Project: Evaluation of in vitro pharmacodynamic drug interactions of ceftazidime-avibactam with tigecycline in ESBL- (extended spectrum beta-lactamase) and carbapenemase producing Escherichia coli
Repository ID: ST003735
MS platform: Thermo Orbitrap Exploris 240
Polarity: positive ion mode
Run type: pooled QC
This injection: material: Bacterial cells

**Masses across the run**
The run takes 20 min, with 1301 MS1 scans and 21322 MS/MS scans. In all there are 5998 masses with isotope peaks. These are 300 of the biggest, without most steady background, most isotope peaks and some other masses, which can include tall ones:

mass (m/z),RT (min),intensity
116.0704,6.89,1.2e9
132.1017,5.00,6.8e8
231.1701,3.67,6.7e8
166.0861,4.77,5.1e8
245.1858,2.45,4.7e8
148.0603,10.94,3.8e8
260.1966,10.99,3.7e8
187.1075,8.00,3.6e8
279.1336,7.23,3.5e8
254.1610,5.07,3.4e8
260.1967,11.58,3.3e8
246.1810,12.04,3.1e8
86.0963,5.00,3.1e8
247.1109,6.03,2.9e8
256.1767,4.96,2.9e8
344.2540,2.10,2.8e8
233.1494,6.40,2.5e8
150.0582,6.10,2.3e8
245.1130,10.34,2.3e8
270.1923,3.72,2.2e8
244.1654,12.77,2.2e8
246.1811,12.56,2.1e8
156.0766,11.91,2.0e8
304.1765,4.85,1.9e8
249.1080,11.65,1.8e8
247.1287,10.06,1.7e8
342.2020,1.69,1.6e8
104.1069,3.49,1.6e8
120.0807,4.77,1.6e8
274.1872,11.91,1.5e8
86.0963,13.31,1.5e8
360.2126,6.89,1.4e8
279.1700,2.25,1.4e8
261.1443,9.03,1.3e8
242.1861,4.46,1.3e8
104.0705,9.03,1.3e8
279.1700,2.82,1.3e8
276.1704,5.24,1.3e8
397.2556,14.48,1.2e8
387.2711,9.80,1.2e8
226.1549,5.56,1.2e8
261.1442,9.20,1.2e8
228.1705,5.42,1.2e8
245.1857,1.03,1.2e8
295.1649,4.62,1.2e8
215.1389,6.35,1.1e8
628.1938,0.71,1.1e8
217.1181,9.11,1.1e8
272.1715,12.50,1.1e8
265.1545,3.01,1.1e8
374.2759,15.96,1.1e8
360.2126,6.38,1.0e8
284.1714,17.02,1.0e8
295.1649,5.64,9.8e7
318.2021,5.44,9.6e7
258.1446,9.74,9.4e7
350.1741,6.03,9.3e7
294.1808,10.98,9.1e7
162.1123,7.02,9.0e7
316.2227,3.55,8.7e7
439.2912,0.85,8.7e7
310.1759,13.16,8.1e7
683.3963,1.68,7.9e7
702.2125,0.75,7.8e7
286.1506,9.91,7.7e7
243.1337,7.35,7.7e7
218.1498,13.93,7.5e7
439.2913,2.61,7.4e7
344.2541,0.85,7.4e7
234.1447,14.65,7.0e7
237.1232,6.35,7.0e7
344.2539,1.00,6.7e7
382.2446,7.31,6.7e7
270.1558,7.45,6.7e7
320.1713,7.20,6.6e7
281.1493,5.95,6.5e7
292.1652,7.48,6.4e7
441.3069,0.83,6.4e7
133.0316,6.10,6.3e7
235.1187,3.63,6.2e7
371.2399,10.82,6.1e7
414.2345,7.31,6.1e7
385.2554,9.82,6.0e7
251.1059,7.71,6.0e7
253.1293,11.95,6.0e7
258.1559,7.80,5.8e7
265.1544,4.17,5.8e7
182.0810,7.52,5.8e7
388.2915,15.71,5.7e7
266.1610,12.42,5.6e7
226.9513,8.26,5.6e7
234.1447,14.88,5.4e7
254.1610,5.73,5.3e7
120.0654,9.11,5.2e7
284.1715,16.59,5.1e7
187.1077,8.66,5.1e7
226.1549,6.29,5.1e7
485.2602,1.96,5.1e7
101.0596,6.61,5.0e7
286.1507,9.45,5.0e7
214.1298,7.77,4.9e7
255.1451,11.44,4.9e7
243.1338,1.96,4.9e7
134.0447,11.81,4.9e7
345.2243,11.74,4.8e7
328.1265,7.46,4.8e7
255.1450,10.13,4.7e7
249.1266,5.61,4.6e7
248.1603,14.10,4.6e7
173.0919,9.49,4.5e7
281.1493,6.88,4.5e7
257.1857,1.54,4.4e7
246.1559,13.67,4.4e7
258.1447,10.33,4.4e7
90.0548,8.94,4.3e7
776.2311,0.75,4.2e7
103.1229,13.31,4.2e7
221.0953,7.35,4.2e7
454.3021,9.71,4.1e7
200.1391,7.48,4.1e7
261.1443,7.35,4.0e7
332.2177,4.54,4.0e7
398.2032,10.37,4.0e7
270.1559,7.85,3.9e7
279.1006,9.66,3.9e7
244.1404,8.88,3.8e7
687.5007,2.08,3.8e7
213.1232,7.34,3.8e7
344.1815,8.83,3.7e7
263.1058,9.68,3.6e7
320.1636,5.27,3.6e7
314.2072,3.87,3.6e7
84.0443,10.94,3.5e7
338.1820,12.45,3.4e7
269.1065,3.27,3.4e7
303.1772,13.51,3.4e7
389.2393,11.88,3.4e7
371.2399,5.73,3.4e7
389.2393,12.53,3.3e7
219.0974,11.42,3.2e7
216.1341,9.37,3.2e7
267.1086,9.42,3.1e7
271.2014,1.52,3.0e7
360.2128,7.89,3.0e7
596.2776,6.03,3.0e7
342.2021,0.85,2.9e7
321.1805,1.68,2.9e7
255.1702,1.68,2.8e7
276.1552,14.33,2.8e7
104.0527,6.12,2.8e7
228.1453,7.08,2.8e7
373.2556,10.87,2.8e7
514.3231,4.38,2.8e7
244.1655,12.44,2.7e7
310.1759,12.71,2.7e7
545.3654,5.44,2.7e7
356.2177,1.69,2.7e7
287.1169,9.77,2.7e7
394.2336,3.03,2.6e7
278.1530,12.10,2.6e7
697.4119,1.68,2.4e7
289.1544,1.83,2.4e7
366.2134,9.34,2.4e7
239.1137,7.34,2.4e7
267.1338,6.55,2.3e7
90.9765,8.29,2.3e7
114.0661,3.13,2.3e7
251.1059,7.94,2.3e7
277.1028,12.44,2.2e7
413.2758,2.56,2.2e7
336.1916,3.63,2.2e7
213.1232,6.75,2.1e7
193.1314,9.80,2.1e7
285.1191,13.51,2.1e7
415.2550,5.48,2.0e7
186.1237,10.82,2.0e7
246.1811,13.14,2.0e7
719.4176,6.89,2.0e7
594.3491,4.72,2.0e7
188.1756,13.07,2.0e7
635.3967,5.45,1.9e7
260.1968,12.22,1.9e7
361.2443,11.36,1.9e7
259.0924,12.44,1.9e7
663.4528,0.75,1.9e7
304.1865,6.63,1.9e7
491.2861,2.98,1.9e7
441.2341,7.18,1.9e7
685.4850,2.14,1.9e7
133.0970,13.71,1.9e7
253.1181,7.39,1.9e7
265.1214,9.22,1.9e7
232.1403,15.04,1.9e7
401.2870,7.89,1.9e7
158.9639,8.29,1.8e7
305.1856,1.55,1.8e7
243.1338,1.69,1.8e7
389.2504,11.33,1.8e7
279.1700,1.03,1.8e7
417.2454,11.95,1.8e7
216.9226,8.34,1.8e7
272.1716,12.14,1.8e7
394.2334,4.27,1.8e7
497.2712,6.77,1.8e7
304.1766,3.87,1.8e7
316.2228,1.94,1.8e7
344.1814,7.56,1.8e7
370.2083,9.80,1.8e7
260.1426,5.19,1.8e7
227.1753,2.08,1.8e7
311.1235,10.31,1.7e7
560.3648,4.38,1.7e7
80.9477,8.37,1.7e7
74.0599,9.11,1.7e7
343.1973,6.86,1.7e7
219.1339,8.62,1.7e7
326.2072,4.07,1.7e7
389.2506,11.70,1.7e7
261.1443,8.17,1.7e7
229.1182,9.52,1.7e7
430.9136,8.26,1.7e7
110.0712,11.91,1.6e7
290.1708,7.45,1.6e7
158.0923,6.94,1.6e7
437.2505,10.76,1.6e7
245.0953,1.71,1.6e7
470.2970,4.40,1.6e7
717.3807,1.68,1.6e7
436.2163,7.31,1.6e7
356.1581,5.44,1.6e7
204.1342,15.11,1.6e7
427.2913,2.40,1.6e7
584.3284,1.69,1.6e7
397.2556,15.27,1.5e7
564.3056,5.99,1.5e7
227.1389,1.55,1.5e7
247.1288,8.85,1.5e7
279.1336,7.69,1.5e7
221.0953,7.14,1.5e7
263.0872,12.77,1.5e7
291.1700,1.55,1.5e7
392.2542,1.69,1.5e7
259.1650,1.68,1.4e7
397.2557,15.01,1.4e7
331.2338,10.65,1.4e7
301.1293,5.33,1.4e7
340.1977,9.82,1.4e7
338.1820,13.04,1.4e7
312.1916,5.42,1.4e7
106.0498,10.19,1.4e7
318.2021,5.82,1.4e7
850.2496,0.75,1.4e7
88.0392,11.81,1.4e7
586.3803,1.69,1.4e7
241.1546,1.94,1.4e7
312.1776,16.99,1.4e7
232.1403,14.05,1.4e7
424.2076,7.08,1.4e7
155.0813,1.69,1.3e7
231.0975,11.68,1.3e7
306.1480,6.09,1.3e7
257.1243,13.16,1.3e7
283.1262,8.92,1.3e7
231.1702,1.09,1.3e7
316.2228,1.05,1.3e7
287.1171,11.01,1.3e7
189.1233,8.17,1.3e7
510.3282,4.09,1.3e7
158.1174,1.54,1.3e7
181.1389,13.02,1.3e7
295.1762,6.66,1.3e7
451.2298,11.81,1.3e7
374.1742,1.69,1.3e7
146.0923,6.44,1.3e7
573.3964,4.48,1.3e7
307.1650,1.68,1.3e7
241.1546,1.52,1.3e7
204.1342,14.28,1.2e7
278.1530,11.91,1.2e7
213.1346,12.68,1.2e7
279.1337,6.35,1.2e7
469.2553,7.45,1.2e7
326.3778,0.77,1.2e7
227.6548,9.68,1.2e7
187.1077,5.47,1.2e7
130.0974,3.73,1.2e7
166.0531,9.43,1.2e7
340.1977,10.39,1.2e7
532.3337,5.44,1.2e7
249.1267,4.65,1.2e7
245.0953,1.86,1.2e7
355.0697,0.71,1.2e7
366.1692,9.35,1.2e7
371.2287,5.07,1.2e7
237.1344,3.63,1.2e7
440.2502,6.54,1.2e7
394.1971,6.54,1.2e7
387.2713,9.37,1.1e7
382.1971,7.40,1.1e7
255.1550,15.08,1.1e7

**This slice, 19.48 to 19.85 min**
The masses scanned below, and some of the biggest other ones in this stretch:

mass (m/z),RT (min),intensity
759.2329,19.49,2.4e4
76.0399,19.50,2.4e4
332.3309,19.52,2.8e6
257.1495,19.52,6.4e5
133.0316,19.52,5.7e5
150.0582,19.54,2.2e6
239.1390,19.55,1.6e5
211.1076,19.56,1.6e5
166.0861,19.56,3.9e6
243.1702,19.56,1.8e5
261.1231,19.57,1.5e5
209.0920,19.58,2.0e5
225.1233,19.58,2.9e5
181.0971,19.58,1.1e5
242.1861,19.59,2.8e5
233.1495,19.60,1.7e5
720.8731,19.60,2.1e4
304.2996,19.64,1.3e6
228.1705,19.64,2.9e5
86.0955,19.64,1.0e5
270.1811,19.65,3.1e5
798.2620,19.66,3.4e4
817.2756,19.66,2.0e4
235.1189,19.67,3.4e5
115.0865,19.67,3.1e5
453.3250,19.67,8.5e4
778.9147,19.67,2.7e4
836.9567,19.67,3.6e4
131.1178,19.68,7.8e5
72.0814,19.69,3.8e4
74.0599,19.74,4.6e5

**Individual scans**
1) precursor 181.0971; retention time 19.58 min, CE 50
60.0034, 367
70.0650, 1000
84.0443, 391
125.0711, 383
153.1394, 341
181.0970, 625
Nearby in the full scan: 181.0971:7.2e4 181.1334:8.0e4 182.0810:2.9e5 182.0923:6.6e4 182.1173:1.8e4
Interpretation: Ion formula C9H13N2O2+; adduct and structure open.
Fragment ions:
m/z 70.0650 C4H8N+
m/z 84.0443 C4H6NO+ loss of C5H7NO
m/z 125.0711 C6H9N2O+ loss of C3H4O
m/z 181.0970 C9H13N2O2+ precursor
Ranked candidates:
CC=C1NC(=O)C2CCCN2C1=O as [M+H]+ 0.07
O=C(O)CCC1NC(=O)C2CCCN12 as [M+H-H2O]+ (in silico) 0.03
not listed 0.90

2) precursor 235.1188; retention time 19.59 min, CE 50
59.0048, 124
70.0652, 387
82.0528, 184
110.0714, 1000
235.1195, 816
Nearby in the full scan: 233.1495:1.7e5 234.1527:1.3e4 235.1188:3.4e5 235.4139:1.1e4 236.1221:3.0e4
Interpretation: [M+H]+ of C11H14N4O2: Cyclo(his-pro), O=C1C(Cc2cnc[nH]2)N=C(O)C2CCCN12. Class: Carboxylic acids and derivatives.
Fragment ions:
m/z 70.0652 C4H8N+ pyrrolinium (proline/pyrrolidine immonium)
m/z 110.0714 C5H8N3+ histidine immonium
m/z 235.1195 C11H15N4O2+ precursor
Ranked candidates for C11H14N4O2 [M+H]+:
Cyclo(his-pro), O=C1C(Cc2cnc[nH]2)N=C(O)C2CCCN12 0.96
not listed 0.04

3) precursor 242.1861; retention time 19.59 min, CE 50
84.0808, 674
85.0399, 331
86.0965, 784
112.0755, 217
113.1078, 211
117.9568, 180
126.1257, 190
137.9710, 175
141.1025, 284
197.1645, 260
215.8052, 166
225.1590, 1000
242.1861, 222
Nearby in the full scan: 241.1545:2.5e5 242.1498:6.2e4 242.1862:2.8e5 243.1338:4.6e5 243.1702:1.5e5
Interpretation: Ion formula C12H24N3O2+; adduct and structure open.
Fragment ions:
m/z 84.0808 C5H10N+
m/z 85.0399 C3H5N2O+
m/z 86.0965 C5H12N+
m/z 112.0755 C6H10NO+
m/z 113.1078 C6H13N2+
m/z 141.1025 C7H13N2O+
m/z 197.1645 C11H21N2O+ loss of CH3NO
m/z 225.1590 C12H21N2O2+ loss of NH3
m/z 242.1861 C12H24N3O2+ precursor

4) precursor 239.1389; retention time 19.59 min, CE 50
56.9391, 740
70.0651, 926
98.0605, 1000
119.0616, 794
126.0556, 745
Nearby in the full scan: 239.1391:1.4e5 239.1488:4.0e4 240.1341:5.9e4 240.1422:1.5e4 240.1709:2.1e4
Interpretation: Ion formula C12H19N2O3+; adduct and structure open.
Fragment ions:
m/z 70.0651 C4H8N+
m/z 98.0605 C5H8NO+
m/z 126.0556 C6H8NO2+

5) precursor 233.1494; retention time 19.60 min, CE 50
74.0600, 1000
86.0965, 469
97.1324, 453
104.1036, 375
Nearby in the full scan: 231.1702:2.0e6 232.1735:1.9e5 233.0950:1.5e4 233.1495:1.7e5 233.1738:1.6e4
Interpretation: Ion formula C10H21N2O4+; adduct and structure open. Class: Carboxylic acids and derivatives.
Fragment ions:
m/z 74.0600 C3H8NO+
m/z 86.0965 C5H12N+

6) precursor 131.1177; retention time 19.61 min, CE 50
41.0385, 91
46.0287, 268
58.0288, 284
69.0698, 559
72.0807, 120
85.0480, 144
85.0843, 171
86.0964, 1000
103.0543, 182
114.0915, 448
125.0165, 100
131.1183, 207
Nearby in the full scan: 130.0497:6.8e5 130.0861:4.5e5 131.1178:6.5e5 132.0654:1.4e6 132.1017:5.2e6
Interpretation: Likely formula C6H14N2O ([M+H]+, ion C6H15N2O+). Class: Carboxylic acids and derivatives.
Fragment ions:
m/z 41.0385 C3H5+ loss of C3H10N2O
m/z 46.0287 CH4NO+ loss of C5H11N
m/z 58.0288 C2H4NO+ loss of C4H11N
m/z 69.0698 C5H9+ loss of CH6N2O
m/z 72.0807 C4H10N+ loss of C2H5NO
m/z 86.0964 C5H12N+ loss of CH3NO
m/z 114.0915 C6H12NO+ loss of NH3
m/z 131.1183 C6H15N2O+ precursor
Ranked candidates for C6H14N2O [M+H]+:
N-(5-aminopentyl)formamide, NCCCCCNC=O 0.45
not listed 0.55

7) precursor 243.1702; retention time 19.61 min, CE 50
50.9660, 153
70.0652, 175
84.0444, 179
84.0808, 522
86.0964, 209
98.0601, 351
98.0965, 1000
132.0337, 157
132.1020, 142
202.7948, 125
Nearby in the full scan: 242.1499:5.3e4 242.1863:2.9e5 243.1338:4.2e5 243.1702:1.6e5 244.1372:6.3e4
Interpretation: Ion formula C12H23N2O3+; adduct and structure open.
Fragment ions:
m/z 70.0652 C4H8N+
m/z 84.0444 C4H6NO+
m/z 84.0808 C5H10N+
m/z 86.0964 C5H12N+
m/z 98.0601 C5H8NO+
m/z 98.0965 C6H12N+
m/z 132.1020 C6H14NO2+

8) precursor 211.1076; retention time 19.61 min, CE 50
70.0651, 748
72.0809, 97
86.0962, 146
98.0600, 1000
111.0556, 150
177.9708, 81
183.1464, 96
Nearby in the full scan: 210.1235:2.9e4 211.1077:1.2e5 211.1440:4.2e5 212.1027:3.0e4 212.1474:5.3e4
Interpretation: Ion formula C10H15N2O3+; adduct and structure open.
Fragment ions:
m/z 70.0651 C4H8N+
m/z 72.0809 C4H10N+
m/z 86.0962 C5H12N+
m/z 98.0600 C5H8NO+
m/z 111.0556 C5H7N2O+
Ranked candidates for C10H14N2O3 [M+H]+:
Cyclic-Pro-hyp, O=C1C2CC(O)CN2C(=O)C2CCCN12 0.10
not listed 0.90

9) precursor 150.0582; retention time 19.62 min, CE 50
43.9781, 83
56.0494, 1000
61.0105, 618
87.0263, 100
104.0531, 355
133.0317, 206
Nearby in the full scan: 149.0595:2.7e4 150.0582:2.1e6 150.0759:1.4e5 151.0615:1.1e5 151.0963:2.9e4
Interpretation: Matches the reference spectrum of Methionine. Formula C5H11NO2S, ion [M+H]+, structure CSCCC(N)C(=O)O. Class: Organic acids and derivatives > Carboxylic acids and derivatives.
Fragment ions:
m/z 56.0494 C3H6N+ loss of C2H6O2S
m/z 61.0105 C2H5S+ loss of C3H7NO2
m/z 87.0263 C4H7S+ loss of CH5NO2
m/z 104.0531 C4H10NS+ loss of CH2O2
m/z 133.0317 C5H9O2S+ loss of NH3

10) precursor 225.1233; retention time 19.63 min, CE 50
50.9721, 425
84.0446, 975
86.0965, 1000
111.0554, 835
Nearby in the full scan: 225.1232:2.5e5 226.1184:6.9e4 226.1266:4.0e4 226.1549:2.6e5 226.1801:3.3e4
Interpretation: Ion formula C11H17N2O3+; adduct and structure open.
Fragment ions:
m/z 84.0446 C4H6NO+
m/z 86.0965 C5H12N+
m/z 111.0554 C5H7N2O+

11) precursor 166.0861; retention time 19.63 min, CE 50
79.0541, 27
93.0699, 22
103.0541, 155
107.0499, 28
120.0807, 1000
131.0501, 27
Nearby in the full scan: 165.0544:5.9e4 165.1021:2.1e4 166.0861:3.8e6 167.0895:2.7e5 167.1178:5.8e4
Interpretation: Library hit: Phenylalanine; C9H11NO2; [M+H]+; NC(Cc1ccccc1)C(=O)O. Belongs to Organic acids and derivatives / Carboxylic acids and derivatives.
Fragment ions:
m/z 79.0541 C6H7+ loss of C3H5NO2
m/z 93.0699 C7H9+ loss of C2H3NO2
m/z 103.0541 C8H7+ loss of CH5NO2
m/z 107.0499 C7H7O+ loss of C2H5NO
m/z 120.0807 C8H10N+ loss of CH2O2
m/z 131.0501 C9H7O+ loss of H2O + NH3

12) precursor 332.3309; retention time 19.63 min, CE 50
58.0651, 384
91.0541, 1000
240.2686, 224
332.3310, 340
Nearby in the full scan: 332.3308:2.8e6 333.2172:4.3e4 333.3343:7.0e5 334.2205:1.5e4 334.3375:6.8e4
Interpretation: [M]+ of C23H42N: Benzyl-dimethyl-tetradecylammonium, CCCCCCCCCCCCCC[N+](C)(C)Cc1ccccc1, or an isomer much like it. Class: Benzene and substituted derivatives.
Fragment ions:
m/z 58.0651 C3H8N+
m/z 91.0541 C7H7+
m/z 240.2686 C16H34N+ loss of C7H8
m/z 332.3310 C23H42N+ precursor

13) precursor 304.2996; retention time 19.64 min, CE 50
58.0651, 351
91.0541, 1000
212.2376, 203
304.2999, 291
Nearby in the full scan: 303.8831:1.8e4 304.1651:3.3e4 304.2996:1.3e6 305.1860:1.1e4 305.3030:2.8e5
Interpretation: [M]+ of C21H38N: Benzododecinium, CCCCCCCCCCCC[N+](C)(C)Cc1ccccc1, or an isomer much like it. Class: Benzene and substituted derivatives.
Fragment ions:
m/z 58.0651 C3H8N+
m/z 91.0541 C7H7+
m/z 212.2376 C14H30N+ loss of C7H8
m/z 304.2999 C21H38N+ precursor

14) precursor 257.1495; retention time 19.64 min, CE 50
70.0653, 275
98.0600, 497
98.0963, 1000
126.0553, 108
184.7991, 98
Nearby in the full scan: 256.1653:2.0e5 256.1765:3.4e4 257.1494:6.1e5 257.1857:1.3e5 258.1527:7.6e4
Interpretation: Likely formula C12H20N2O4 ([M+H]+, ion C12H21N2O4+). Class: Carboxylic acids and derivatives.
Fragment ions:
m/z 70.0653 C4H8N+
m/z 98.0600 C5H8NO+
m/z 98.0963 C6H12N+
m/z 126.0553 C6H8NO2+
Ranked candidates for C12H20N2O4 [M+H]+:
CCC(C)C(NC(=O)CN1CCCC1=O)C(=O)O 0.10
CC(C)CC(NC(=O)C1CCCN1C=O)C(=O)O (in silico) 0.06
CCC(C)C(NC(=O)C1CCCN1C=O)C(=O)O (in silico) 0.05
CC(C)CC(NC(=O)CN1CCCC1=O)C(=O)O 0.03
not listed 0.76

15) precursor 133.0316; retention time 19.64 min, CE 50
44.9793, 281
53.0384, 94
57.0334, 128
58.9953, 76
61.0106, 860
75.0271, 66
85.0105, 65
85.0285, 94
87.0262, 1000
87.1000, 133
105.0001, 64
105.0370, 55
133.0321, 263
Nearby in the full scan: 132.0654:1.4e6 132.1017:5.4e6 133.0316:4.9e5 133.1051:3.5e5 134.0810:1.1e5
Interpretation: Likely formula C5H8O2S ([M+H]+, ion C5H9O2S+).
Fragment ions:
m/z 44.9793 CHS+ loss of C4H8O2
m/z 53.0384 C4H5+ loss of CH4O2S
m/z 57.0334 C3H5O+ loss of C2H4OS
m/z 58.9953 C2H3S+ loss of C3H6O2
m/z 61.0106 C2H5S+ loss of C3H4O2
m/z 75.0271 C3H7S+ loss of C2H2O2
m/z 85.0105 C4H5S+ loss of CH4O2
m/z 85.0285 C4H5O2+ loss of CH4S
m/z 87.0262 C4H7S+ loss of CH2O2
m/z 105.0001 C3H5O2S+ loss of C2H4
m/z 105.0370 C4H9OS+ loss of CO
m/z 133.0321 C5H9O2S+ precursor
Ranked candidates for C5H8O2S [M+H]+:
3-methylsulfanyloxolan-2-one, CSC1CCOC1=O 0.42
not listed 0.58

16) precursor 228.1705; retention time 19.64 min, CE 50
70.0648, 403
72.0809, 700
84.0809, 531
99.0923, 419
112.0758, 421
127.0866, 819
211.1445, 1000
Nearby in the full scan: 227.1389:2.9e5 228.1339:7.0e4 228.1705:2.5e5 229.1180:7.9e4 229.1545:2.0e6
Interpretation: Ion formula C11H22N3O2+; adduct and structure open.
Fragment ions:
m/z 70.0648 C4H8N+
m/z 72.0809 C4H10N+
m/z 84.0809 C5H10N+
m/z 99.0923 C5H11N2+
m/z 112.0758 C6H10NO+
m/z 127.0866 C6H11N2O+
m/z 211.1445 C11H19N2O2+ loss of NH3

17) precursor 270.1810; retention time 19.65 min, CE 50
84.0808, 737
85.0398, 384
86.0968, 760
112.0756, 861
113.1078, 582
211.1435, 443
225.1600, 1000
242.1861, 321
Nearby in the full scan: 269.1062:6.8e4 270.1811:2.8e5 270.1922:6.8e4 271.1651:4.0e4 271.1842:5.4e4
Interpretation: Tentative composition C13H24N3O3+.
Fragment ions:
m/z 84.0808 C5H10N+
m/z 85.0398 C3H5N2O+
m/z 86.0968 C5H12N+
m/z 112.0756 C6H10NO+
m/z 113.1078 C6H13N2+
m/z 211.1435 C11H19N2O2+ loss of C2H5NO
m/z 225.1600 C12H21N2O2+ loss of CH3NO
m/z 242.1861 C12H24N3O2+ loss of CO

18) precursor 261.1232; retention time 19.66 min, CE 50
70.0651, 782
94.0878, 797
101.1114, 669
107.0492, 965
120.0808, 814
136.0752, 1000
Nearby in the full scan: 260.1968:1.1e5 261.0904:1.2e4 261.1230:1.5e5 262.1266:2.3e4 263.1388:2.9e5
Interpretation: [M+H]+ of C14H16N2O3: cyclo(tyrosyl-prolyl), O=C1NC(Cc2ccc(O)cc2)C(=O)N2CCCC12, or an isomer much like it. Class: Carboxylic acids and derivatives.
Fragment ions:
m/z 70.0651 C4H8N+
m/z 107.0492 C7H7O+
m/z 120.0808 C8H10N+
m/z 136.0752 C8H10NO+
Ranked candidates for C14H16N2O3 [M+H]+:
cyclo(tyrosyl-prolyl), O=C1NC(Cc2ccc(O)cc2)C(=O)N2CCCC12 0.35
not listed 0.65

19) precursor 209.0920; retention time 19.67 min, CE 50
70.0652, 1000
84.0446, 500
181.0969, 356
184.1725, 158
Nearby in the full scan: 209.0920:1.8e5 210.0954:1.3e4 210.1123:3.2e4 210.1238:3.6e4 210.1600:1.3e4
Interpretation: Ion formula C10H13N2O3+; adduct and structure open. Class: Carboxylic acids and derivatives.
Fragment ions:
m/z 70.0652 C4H8N+
m/z 84.0446 C4H6NO+
m/z 181.0969 C9H13N2O2+ loss of CO
Ranked candidates:
1,7-diazatricyclo[7.3.0.03,7]dodecane-2,6,8-trione, O=C1C2CCC(=O)N2C(=O)C2CCCN12 as [M+H]+ 0.21
Cyclo(Pro-Glu), O=C(O)CCC1NC(=O)C2CCCN2C1=O as [M+H-H2O]+ 0.10
PyroGlu-Pro, O=C1CCC(C(=O)N2CCCC2C(=O)O)N1 as [M+H-H2O]+ 0.06
not listed 0.63

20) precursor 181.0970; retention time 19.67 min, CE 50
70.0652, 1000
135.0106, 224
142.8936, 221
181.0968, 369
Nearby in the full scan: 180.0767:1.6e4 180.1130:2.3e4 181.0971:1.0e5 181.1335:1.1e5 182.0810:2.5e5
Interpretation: Ion formula C9H13N2O2+; adduct and structure open.
Fragment ions:
m/z 70.0652 C4H8N+
m/z 181.0968 C9H13N2O2+ precursor

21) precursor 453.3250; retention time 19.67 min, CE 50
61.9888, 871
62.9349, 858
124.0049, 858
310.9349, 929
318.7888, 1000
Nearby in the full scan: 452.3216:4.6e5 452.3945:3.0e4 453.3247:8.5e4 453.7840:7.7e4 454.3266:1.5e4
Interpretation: Tentative composition C22H46NO8+. What was isolated is the M+1 isotope of that ion.

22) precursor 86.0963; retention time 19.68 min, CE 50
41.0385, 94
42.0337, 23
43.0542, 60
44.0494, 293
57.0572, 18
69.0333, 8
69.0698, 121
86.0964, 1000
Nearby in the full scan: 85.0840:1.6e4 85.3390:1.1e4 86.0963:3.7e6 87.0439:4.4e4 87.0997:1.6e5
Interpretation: Ion formula C5H12N+; adduct and structure open.
Fragment ions:
m/z 41.0385 C3H5+ loss of C2H7N
m/z 42.0337 C2H4N+ loss of C3H8
m/z 43.0542 C3H7+ loss of C2H5N
m/z 44.0494 C2H6N+ loss of C3H6
m/z 69.0698 C5H9+ loss of NH3
m/z 86.0964 C5H12N+ precursor

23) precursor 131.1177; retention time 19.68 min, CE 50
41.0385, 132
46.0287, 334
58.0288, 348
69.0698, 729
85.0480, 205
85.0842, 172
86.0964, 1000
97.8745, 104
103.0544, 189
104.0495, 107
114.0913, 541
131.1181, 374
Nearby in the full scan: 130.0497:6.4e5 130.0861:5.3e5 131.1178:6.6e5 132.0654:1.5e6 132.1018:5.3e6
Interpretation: Likely formula C6H14N2O ([M+H]+, ion C6H15N2O+). Class: Carboxylic acids and derivatives.
Fragment ions:
m/z 41.0385 C3H5+ loss of C3H10N2O
m/z 46.0287 CH4NO+ loss of C5H11N
m/z 58.0288 C2H4NO+ loss of C4H11N
m/z 69.0698 C5H9+ loss of CH6N2O
m/z 86.0964 C5H12N+ loss of CH3NO
m/z 114.0913 C6H12NO+ loss of NH3
m/z 131.1181 C6H15N2O+ precursor
Ranked candidates for C6H14N2O [M+H]+:
N-(5-aminopentyl)formamide, NCCCCCNC=O 0.45
not listed 0.55

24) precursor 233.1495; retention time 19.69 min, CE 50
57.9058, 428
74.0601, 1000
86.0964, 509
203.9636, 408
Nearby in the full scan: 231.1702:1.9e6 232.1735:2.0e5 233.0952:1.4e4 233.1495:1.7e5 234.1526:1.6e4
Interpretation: Ion formula C10H21N2O4+; adduct and structure open. Class: Carboxylic acids and derivatives.
Fragment ions:
m/z 74.0601 C3H8NO+
m/z 86.0964 C5H12N+

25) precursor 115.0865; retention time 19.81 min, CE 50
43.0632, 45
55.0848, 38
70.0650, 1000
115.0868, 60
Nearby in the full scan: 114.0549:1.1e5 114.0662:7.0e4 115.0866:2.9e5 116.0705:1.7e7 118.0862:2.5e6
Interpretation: Likely formula C5H10N2O ([M+H]+, ion C5H11N2O+). Class: Carboxylic acids and derivatives.
Fragment ions:
m/z 70.0650 C4H8N+ loss of CH3NO
m/z 115.0868 C5H11N2O+ precursor
Ranked candidates for C5H10N2O [M+H]+:
prolinamide, NC(=O)C1CCCN1 0.32
3-aminopiperidin-2-one, NC1CCCNC1=O 0.03
not listed 0.65

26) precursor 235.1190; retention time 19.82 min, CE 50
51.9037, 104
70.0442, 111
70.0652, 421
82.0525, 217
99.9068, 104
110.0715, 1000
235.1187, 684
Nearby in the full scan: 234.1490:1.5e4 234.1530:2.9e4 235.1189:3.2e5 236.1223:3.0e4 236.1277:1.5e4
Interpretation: [M+H]+ of C11H14N4O2, probably Cyclo(his-pro), O=C1C(Cc2cnc[nH]2)N=C(O)C2CCCN12. Class: Carboxylic acids and derivatives.
Fragment ions:
m/z 70.0652 C4H8N+ pyrrolinium (proline/pyrrolidine immonium)
m/z 110.0715 C5H8N3+ histidine immonium
m/z 235.1187 C11H15N4O2+ precursor
Ranked candidates for C11H14N4O2 [M+H]+:
Cyclo(his-pro), O=C1C(Cc2cnc[nH]2)N=C(O)C2CCCN12 0.83
not listed 0.17

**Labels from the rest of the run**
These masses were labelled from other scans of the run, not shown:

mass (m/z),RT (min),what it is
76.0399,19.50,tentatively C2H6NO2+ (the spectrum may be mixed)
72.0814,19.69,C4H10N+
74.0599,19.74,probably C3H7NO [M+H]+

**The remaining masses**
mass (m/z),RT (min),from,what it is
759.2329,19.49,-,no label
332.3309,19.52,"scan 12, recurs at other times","Benzyl-dimethyl-tetradecylammonium or an isomer, C23H42N [M]+, usually a lab contaminant (perhaps background, or a peak's tail)"
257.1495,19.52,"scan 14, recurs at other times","probably C12H20N2O4 [M+H]+ (perhaps background, or a peak's tail)"
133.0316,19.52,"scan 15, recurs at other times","probably C5H8O2S [M+H]+ (perhaps background, or a peak's tail)"
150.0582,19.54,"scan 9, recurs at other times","putatively Methionine, C5H11NO2S [M+H]+ (perhaps background, or a peak's tail)"
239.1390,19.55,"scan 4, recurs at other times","C12H19N2O3+ (perhaps background, or a peak's tail)"
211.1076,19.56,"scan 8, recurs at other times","C10H15N2O3+ (perhaps background, or a peak's tail)"
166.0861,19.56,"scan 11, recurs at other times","putatively Phenylalanine, C9H11NO2 [M+H]+ (perhaps background, or a peak's tail)"
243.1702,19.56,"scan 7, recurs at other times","C12H23N2O3+ (perhaps background, or a peak's tail)"
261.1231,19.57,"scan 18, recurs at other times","cyclo(tyrosyl-prolyl) or an isomer, C14H16N2O3 [M+H]+ (perhaps background, or a peak's tail)"
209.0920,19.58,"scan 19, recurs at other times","C10H13N2O3+ (perhaps background, or a peak's tail)"
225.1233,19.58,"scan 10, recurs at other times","C11H17N2O3+ (perhaps background, or a peak's tail)"
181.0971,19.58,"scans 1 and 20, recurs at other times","C9H13N2O2+ (perhaps background, or a peak's tail)"
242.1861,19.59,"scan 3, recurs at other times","C12H24N3O2+ (perhaps background, or a peak's tail)"
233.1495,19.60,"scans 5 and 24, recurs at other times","C10H21N2O4+ (perhaps background, or a peak's tail)"
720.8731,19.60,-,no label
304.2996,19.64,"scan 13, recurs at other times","Benzododecinium or an isomer, C21H38N [M]+, usually a lab contaminant (perhaps background, or a peak's tail)"
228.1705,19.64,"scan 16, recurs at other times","C11H22N3O2+ (perhaps background, or a peak's tail)"
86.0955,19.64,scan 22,C5H12N+
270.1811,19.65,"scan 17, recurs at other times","tentatively C13H24N3O3+ (perhaps background, or a peak's tail)"
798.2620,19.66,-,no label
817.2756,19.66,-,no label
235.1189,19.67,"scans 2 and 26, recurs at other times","Cyclo(his-pro), C11H14N4O2 [M+H]+ (perhaps background, or a peak's tail)"
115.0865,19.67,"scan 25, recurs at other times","probably C5H10N2O [M+H]+ (perhaps background, or a peak's tail)"
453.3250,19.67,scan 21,perhaps an isotope peak of C22H46NO8+
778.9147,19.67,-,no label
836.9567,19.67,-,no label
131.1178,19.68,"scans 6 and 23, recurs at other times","probably C6H14N2O [M+H]+ (perhaps background, or a peak's tail)"